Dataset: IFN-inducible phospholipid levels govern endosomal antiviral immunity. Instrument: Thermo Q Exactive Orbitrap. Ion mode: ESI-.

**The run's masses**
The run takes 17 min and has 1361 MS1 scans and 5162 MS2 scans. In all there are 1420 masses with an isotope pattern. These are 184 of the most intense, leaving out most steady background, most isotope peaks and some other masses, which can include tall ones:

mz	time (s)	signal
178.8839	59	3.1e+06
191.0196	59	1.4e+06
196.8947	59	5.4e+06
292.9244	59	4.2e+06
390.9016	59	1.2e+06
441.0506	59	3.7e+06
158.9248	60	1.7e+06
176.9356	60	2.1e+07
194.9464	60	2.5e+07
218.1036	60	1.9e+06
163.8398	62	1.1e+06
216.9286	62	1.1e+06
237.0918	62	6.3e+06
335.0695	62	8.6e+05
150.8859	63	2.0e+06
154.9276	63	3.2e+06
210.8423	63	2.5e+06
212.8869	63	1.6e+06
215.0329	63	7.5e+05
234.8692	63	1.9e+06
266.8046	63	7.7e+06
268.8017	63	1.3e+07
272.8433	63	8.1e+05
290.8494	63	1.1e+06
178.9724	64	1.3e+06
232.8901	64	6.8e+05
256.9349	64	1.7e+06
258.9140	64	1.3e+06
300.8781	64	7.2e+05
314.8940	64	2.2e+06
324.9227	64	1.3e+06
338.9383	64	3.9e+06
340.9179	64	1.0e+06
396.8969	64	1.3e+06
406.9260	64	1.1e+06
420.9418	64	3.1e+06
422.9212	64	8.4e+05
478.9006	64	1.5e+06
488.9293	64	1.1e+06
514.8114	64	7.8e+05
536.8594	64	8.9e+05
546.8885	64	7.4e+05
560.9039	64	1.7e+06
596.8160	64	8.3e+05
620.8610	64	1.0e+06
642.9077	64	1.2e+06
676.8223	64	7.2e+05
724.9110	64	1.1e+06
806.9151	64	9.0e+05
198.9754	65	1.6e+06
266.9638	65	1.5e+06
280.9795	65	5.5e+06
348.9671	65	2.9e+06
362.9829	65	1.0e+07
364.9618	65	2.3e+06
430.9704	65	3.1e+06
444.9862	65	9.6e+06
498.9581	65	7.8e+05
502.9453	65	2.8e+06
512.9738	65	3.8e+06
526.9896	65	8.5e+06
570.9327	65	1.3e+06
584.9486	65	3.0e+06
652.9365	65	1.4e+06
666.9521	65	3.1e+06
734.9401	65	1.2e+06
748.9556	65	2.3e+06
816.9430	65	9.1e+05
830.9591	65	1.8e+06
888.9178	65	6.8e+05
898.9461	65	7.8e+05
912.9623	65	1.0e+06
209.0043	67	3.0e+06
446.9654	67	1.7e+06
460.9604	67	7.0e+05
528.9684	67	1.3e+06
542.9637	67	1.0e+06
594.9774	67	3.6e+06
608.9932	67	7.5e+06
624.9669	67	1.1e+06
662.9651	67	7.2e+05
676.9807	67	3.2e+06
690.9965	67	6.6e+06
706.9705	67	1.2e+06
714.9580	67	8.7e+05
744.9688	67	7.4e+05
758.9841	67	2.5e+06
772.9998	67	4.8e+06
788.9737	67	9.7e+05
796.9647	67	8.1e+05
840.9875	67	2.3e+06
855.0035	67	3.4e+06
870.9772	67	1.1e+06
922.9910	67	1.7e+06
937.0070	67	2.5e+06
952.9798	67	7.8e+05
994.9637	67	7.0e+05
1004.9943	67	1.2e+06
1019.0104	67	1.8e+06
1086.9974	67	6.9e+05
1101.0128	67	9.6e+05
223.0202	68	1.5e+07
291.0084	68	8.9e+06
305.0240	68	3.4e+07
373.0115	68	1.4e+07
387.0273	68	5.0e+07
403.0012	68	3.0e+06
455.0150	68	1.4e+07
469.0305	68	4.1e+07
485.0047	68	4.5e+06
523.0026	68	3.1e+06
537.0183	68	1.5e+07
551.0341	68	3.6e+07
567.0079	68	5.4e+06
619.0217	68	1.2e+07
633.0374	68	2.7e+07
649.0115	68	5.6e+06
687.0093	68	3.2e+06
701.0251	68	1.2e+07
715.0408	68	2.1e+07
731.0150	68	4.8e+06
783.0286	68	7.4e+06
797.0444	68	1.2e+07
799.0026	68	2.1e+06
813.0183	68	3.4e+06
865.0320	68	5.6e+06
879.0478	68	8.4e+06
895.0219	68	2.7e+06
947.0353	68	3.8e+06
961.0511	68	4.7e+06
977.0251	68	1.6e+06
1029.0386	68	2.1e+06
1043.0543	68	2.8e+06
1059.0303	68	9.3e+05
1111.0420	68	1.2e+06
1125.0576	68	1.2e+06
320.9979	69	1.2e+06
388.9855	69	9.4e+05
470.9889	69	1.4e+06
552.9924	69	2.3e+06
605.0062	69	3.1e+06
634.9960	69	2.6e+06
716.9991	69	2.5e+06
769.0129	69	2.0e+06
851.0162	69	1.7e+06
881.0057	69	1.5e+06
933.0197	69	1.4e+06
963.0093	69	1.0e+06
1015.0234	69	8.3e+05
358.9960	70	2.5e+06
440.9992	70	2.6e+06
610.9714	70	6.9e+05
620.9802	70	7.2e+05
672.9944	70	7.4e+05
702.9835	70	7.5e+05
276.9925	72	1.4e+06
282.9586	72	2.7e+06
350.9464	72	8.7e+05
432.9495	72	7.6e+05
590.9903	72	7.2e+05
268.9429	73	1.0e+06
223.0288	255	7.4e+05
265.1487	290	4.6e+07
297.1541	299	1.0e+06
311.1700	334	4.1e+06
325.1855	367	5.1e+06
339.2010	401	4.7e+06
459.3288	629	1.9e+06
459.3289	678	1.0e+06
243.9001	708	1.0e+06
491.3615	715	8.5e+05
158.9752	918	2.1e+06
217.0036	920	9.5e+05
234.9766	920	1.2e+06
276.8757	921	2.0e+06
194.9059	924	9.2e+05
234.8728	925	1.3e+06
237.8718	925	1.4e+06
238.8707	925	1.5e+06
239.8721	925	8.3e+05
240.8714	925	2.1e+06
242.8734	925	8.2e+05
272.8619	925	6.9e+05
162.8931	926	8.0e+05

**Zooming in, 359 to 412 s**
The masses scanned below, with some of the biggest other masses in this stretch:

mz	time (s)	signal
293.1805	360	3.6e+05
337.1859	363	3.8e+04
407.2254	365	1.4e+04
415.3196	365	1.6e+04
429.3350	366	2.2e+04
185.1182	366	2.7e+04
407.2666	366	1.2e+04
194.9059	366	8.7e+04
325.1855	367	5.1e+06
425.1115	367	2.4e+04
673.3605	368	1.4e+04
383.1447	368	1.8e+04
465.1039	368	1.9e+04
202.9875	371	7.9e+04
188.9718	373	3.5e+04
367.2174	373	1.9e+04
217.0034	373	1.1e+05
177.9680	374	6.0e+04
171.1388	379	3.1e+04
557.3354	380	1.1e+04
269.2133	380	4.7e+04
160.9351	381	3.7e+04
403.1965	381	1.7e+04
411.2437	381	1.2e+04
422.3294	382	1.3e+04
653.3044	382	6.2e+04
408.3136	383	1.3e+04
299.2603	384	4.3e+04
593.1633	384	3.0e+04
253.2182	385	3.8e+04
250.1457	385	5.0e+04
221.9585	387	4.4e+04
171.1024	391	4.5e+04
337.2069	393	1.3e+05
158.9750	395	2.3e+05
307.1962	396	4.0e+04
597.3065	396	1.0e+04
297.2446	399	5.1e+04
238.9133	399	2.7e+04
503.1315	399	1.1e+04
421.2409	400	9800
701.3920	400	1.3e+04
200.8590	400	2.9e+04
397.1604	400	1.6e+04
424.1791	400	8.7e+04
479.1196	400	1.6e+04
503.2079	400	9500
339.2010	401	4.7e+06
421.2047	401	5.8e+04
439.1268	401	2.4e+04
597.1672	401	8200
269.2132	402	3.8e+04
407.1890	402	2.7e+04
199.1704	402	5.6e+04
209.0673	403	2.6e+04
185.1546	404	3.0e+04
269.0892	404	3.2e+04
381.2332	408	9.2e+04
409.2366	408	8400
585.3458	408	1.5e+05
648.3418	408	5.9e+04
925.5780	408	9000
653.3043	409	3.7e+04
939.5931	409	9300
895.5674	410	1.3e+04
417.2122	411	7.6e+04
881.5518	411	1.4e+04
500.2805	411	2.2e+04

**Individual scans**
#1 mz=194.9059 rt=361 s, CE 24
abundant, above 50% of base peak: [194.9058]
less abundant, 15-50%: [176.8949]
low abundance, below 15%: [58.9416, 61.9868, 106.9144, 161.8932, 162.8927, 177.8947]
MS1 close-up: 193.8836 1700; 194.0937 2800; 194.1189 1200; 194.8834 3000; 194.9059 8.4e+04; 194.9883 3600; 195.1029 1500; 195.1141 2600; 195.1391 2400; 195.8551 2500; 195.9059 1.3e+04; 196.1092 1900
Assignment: Likely inorganic or metal-containing ion.

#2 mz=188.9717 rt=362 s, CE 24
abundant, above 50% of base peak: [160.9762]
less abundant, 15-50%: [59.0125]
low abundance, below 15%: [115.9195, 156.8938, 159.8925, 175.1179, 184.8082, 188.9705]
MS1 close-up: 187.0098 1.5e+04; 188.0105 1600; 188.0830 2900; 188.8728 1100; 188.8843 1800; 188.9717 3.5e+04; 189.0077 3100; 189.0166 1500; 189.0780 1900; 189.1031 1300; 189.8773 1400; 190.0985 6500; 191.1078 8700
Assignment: Likely inorganic or metal-containing ion.

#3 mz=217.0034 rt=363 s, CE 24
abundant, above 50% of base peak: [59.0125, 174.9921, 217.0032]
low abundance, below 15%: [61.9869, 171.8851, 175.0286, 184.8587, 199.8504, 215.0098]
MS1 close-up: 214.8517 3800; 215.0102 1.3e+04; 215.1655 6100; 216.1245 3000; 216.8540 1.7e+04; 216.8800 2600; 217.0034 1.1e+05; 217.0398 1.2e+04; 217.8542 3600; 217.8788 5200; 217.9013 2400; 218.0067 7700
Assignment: Candidate ion formulas, none certain: C4H11O6P2-, score 0.53. Top candidate: [M-H]- of C4H12O6P2. Under C4H11O6P2-: fragments: 174.9921 C2H9O5P2-, 59.0125 C2H3O2-. Neutral losses: C2H2O to 174.9921.

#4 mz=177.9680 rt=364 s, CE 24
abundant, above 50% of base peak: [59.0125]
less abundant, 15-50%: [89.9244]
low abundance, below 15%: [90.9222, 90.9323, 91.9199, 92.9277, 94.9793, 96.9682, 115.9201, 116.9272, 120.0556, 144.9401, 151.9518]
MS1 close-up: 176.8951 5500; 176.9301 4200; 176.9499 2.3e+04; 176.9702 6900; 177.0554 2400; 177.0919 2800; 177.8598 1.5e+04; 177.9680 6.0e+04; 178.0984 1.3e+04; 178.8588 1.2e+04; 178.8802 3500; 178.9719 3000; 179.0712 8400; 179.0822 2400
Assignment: Likely inorganic or metal-containing ion.

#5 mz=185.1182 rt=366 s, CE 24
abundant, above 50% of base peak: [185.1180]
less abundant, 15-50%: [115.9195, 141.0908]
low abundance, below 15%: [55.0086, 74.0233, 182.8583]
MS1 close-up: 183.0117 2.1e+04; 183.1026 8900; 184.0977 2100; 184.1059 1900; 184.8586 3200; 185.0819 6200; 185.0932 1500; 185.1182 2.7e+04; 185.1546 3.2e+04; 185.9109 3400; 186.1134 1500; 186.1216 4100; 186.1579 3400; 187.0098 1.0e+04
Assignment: Best ion formula, uncertain: C10H17O3-. The spectrum may be mixed.

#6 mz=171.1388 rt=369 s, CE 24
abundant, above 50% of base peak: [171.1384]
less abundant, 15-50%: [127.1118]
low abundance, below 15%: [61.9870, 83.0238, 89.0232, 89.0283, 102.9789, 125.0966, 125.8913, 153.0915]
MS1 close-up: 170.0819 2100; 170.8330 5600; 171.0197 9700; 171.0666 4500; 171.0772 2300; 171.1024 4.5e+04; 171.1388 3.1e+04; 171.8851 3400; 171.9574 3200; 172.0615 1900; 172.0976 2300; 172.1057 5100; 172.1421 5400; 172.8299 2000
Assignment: Best ion formula, uncertain: C10H19O2-. This scan alone may not settle the call. The spectrum may be mixed.

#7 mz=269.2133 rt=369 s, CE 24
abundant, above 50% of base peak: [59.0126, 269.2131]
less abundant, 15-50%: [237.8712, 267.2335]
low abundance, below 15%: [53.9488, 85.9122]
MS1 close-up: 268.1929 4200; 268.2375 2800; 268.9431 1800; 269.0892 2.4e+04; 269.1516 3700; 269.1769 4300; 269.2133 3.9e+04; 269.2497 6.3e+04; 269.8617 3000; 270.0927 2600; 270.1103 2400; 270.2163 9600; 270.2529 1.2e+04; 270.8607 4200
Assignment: Best ion formula, uncertain: C16H29O3-. This scan alone may not settle the call. The spectrum may be mixed.
Peak formulas, by exact mass: m/z 59.0126 C2H3O2-; m/z 269.2131 C16H29O3- (precursor)

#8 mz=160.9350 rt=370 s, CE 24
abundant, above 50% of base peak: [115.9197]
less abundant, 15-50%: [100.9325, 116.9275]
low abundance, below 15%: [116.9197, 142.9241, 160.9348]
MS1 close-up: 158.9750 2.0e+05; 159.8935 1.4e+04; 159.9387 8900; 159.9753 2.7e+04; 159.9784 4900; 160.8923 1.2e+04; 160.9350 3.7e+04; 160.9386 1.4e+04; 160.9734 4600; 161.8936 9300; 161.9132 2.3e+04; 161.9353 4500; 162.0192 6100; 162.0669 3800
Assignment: Likely inorganic or metal-containing ion. The spectrum may be mixed.

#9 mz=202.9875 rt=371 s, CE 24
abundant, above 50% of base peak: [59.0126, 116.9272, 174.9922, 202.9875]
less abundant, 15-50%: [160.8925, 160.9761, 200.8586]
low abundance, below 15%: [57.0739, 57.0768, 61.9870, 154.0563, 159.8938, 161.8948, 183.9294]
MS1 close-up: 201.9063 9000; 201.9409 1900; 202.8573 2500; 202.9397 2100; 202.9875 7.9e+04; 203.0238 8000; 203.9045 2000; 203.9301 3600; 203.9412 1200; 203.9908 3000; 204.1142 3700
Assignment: Neutral losses: CO to 174.9922, C2H2O to 160.9761.

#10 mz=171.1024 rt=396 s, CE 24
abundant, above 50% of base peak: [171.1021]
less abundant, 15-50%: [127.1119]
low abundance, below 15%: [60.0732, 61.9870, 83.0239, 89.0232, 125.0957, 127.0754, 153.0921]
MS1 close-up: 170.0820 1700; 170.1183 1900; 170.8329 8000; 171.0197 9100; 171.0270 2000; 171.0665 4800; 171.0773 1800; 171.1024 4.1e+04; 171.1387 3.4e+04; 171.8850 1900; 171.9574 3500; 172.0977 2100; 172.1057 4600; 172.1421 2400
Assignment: The ion is C9H15O3-.
Peak formulas, by exact mass: m/z 89.0232 C3H5O3- (loss of C6H10); m/z 127.0754 C7H11O2- (loss of C2H4O); m/z 127.1119 C8H15O- (loss of CO2); m/z 153.0921 C9H13O2- (loss of H2O); m/z 171.1021 C9H15O3- (precursor)

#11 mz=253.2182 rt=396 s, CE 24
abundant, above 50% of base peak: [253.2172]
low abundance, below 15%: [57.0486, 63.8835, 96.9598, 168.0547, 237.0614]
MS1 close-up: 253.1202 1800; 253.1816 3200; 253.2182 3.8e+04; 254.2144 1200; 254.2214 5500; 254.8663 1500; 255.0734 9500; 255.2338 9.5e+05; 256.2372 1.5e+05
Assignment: Best ion formula, uncertain: C16H29O2-.

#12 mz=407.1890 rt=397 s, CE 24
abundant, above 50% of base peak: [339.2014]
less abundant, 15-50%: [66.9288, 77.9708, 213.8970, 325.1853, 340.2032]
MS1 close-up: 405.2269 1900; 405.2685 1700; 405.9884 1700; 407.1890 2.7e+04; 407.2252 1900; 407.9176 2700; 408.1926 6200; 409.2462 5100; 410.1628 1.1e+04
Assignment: Candidate ion formulas, none certain: C22H28FO6-, score 0.08.

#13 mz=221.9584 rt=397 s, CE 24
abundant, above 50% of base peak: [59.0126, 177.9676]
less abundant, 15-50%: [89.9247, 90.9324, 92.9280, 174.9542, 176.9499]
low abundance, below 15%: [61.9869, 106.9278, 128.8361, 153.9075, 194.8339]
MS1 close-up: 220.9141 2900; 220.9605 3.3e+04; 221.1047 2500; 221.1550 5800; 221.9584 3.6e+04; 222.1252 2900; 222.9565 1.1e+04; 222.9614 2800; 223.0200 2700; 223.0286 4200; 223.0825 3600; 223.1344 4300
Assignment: Likely inorganic or metal-containing ion.

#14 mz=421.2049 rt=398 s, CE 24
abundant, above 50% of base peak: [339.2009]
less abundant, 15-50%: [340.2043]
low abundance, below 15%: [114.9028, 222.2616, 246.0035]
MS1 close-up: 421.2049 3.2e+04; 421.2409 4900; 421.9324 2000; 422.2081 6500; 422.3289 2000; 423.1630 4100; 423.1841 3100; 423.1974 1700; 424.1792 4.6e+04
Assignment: Candidate ion formulas, none certain: C23H33O5S-, score 0.36.

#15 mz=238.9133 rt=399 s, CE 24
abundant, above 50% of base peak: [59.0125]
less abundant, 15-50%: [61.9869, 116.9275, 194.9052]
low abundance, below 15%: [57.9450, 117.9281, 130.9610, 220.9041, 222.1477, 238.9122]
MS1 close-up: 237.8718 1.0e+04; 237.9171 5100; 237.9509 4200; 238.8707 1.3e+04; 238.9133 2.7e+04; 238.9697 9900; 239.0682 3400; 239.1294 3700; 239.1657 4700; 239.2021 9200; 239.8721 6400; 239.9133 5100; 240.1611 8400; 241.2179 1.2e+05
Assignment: Unassigned. The spectrum may be mixed.

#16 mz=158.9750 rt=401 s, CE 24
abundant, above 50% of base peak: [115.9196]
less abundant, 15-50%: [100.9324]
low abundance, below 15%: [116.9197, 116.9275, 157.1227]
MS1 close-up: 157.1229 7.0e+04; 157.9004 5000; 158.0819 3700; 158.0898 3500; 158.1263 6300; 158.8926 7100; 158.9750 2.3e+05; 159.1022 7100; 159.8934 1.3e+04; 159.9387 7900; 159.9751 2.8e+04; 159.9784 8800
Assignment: Likely inorganic or metal-containing ion.

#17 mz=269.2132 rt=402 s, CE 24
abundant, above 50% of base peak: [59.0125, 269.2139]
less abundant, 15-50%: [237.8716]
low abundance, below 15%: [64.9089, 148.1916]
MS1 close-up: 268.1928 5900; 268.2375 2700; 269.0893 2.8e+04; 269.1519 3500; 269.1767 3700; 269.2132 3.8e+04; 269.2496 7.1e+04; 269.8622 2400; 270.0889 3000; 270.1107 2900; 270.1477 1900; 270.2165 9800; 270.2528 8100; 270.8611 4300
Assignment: Best ion formula, uncertain: C16H29O3-. This scan alone may not settle the call. The spectrum may be mixed.
Peak formulas, by exact mass: m/z 59.0125 C2H3O2-; m/z 269.2139 C16H29O3- (precursor)

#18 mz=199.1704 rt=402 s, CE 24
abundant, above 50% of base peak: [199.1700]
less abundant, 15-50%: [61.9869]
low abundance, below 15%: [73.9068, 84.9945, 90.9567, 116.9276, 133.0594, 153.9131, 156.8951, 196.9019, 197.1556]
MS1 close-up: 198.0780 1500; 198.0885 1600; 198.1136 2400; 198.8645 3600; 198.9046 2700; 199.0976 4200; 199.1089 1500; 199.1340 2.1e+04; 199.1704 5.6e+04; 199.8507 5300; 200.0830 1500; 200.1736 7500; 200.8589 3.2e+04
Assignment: Best ion formula, uncertain: C12H23O2-.

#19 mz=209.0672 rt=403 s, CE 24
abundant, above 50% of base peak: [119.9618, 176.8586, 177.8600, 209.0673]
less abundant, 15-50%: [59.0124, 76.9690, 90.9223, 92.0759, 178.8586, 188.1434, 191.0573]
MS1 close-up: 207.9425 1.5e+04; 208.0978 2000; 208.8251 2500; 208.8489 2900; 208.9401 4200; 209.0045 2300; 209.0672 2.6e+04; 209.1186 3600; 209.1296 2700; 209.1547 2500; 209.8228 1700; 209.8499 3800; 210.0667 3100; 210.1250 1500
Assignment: Likely inorganic or metal-containing ion. The spectrum may be mixed.

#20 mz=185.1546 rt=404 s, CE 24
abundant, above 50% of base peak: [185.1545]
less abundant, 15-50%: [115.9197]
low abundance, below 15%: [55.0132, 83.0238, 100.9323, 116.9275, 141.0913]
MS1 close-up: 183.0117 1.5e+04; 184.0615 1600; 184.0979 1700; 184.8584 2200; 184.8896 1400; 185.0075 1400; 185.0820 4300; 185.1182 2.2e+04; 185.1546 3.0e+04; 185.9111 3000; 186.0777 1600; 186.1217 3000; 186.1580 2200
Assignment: Best ion formula, uncertain: C11H21O2-. The spectrum may be mixed.

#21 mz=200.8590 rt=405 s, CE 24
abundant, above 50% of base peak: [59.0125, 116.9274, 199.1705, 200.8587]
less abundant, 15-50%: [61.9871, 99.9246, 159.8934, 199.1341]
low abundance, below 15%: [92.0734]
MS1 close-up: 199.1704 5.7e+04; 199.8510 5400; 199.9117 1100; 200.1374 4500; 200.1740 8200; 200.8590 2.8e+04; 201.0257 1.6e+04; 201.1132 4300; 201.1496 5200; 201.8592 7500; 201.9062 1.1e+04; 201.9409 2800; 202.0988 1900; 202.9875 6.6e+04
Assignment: Unknown. The spectrum may be mixed.

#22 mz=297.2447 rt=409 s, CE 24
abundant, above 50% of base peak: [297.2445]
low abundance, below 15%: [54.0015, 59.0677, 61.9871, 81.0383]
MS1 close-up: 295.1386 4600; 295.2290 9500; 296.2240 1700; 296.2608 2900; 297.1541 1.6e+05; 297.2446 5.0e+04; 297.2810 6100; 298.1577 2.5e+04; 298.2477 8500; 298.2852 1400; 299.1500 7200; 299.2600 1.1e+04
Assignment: Best ion formula, uncertain: C18H33O3-. The spectrum may be mixed.

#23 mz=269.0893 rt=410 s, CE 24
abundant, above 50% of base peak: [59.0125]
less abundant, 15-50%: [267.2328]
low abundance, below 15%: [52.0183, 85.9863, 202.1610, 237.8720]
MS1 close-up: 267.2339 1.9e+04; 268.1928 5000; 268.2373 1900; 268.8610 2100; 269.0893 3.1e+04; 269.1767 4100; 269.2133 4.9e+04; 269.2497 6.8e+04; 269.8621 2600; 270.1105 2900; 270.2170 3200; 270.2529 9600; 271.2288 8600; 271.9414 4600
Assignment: Candidate ion formulas, none certain: C10H13N4O5-, score 0.08. The spectrum may be mixed.

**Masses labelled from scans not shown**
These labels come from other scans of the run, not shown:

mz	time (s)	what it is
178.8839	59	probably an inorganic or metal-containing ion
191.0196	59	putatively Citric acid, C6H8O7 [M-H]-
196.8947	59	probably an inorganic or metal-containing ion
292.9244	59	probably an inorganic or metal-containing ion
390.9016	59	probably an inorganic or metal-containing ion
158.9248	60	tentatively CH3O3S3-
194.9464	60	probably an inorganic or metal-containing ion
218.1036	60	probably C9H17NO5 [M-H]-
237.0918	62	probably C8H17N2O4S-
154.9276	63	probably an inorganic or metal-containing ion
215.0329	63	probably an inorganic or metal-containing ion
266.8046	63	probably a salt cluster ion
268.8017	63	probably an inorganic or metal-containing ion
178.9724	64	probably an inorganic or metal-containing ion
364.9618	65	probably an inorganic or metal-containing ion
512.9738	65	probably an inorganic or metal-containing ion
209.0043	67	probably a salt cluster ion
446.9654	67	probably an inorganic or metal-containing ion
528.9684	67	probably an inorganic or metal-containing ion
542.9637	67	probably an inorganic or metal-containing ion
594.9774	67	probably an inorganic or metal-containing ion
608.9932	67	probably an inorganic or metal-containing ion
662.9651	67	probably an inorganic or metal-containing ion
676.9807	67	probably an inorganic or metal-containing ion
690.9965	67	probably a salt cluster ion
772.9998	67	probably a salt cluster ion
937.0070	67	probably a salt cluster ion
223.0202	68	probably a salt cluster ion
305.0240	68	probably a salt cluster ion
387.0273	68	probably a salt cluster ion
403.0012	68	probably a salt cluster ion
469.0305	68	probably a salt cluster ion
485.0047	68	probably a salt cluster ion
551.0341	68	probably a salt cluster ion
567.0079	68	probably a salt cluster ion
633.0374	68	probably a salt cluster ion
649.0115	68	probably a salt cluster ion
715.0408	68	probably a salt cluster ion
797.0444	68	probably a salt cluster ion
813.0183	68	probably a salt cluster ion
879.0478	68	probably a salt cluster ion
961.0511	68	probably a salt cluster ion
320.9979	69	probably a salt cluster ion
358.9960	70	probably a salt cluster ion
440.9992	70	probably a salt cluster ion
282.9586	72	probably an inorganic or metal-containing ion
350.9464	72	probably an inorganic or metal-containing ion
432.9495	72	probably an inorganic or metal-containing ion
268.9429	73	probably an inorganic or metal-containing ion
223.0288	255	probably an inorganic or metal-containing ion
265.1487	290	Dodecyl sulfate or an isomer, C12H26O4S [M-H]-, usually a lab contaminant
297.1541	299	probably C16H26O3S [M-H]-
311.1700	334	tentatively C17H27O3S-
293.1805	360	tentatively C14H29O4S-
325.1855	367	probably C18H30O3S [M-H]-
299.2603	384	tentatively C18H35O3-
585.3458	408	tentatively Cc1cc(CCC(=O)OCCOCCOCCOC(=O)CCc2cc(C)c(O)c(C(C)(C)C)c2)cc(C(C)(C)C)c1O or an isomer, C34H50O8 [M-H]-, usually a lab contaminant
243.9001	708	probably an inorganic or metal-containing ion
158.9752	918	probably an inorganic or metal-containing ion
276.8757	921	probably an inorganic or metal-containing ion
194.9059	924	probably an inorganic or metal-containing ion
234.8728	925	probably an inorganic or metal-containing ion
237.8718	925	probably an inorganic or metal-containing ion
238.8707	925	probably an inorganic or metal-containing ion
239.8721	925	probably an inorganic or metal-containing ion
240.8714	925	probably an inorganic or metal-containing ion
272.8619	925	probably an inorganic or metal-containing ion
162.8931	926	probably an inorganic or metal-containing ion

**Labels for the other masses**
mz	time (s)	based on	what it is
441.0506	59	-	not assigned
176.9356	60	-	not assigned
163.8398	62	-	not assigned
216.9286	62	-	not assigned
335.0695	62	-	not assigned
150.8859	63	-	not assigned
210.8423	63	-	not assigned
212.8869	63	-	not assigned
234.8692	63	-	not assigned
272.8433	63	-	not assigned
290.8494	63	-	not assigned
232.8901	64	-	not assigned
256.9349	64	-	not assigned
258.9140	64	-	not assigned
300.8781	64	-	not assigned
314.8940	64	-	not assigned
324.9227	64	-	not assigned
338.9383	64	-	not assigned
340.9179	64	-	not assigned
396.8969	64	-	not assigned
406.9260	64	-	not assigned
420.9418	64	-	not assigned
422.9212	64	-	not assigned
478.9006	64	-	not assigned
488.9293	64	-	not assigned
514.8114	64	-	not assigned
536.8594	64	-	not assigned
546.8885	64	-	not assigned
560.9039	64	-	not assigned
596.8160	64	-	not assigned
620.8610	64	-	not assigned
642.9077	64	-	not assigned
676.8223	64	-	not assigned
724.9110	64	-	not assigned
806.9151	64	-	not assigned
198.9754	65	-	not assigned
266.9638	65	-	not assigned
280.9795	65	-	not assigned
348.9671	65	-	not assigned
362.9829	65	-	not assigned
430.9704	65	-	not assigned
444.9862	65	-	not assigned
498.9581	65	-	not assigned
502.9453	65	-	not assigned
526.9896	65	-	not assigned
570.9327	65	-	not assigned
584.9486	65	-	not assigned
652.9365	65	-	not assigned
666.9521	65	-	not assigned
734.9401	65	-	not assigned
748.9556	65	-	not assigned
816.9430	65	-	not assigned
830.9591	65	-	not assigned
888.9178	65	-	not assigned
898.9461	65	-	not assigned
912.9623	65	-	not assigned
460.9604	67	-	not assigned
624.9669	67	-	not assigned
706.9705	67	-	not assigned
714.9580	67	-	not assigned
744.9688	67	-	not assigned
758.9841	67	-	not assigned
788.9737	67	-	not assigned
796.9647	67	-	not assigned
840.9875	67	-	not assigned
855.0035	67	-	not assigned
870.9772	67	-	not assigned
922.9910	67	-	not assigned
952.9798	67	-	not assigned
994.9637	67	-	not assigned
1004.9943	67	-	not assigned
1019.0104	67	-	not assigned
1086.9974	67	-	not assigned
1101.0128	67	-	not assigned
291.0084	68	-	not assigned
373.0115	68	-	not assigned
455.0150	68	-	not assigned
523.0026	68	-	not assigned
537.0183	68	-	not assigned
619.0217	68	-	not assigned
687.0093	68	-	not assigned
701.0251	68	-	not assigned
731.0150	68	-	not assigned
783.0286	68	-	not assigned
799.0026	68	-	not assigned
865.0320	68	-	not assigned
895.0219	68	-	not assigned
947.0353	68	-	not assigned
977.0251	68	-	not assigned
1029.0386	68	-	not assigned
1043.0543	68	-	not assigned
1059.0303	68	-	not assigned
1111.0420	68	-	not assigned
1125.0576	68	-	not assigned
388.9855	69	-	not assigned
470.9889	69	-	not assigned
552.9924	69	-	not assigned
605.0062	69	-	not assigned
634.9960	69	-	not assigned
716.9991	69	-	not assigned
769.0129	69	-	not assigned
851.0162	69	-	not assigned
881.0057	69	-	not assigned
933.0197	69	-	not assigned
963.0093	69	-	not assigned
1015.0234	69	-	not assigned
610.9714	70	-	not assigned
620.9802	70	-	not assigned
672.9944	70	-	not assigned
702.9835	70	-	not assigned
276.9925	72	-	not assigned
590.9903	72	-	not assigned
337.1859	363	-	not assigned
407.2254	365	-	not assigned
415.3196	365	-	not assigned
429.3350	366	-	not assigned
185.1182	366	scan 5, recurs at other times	tentatively C10H17O3- (the spectrum may be mixed) (perhaps background, or a peak's tail)
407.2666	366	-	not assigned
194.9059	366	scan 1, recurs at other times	probably an inorganic or metal-containing ion (perhaps background, or a peak's tail)
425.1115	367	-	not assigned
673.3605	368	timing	probably [2M+Na-2H]- of the molecule that gives 325.1855 (C18H30O3S)
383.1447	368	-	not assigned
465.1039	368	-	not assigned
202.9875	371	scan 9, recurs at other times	not assigned (perhaps background, or a peak's tail)
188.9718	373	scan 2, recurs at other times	probably an inorganic or metal-containing ion (perhaps background, or a peak's tail)
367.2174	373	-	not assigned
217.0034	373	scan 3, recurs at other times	not assigned (perhaps background, or a peak's tail)
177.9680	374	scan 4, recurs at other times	probably an inorganic or metal-containing ion (perhaps background, or a peak's tail)
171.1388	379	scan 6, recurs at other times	tentatively C10H19O2- (the spectrum may be mixed) (perhaps background, or a peak's tail)
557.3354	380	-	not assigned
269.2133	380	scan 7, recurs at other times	tentatively C16H29O3- (the spectrum may be mixed) (perhaps background, or a peak's tail)
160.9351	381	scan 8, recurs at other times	probably an inorganic or metal-containing ion (perhaps background, or a peak's tail)
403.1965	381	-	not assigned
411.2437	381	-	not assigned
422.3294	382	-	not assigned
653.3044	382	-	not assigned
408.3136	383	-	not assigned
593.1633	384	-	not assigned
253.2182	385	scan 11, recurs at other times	tentatively C16H29O2- (perhaps background, or a peak's tail)
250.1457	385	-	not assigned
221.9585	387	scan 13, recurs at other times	probably an inorganic or metal-containing ion (perhaps background, or a peak's tail)
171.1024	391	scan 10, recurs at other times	C9H15O3- (perhaps background, or a peak's tail)
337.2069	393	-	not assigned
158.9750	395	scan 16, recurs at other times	probably an inorganic or metal-containing ion (perhaps background, or a peak's tail)
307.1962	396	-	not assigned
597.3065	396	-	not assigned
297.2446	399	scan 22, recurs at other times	tentatively C18H33O3- (the spectrum may be mixed) (perhaps background, or a peak's tail)
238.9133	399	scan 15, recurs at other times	not assigned (perhaps background, or a peak's tail)
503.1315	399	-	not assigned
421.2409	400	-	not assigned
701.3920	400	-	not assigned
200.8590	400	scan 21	not assigned
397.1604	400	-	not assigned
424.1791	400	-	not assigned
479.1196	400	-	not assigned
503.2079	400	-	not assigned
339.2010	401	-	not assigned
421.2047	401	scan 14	not assigned
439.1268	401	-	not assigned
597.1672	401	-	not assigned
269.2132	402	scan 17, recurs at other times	tentatively C16H29O3- (the spectrum may be mixed) (perhaps background, or a peak's tail)
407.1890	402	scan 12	not assigned
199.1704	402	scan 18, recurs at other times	tentatively C12H23O2- (perhaps background, or a peak's tail)
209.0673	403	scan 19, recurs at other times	probably an inorganic or metal-containing ion (perhaps background, or a peak's tail)
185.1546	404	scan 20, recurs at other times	tentatively C11H21O2- (the spectrum may be mixed) (perhaps background, or a peak's tail)
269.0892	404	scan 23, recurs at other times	not assigned (perhaps background, or a peak's tail)
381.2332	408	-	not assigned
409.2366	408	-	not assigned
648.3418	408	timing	probably [M+NO3]- of the molecule that gives 585.3458 (C34H50O8), usually a lab contaminant
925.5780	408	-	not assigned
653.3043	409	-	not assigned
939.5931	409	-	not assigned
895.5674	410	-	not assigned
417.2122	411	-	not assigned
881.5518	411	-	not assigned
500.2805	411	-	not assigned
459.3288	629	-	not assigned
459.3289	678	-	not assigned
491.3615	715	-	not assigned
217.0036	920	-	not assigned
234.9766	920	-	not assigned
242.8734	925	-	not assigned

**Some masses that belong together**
- At 367 s, 2 masses probably come from one molecule, C18H30O3S: 325.1855 [M-H]- and 673.3605 [2M+Na-2H]-.
- At 408 s, 2 masses probably come from one molecule, tentatively Cc1cc(CCC(=O)OCCOCCOCCOC(=O)CCc2cc(C)c(O)c(C(C)(C)C)c2)cc(C(C)(C)C)c1O or an isomer (C34H50O8), usually a lab contaminant: 585.3458 [M-H]- and 648.3418 [M+NO3]-.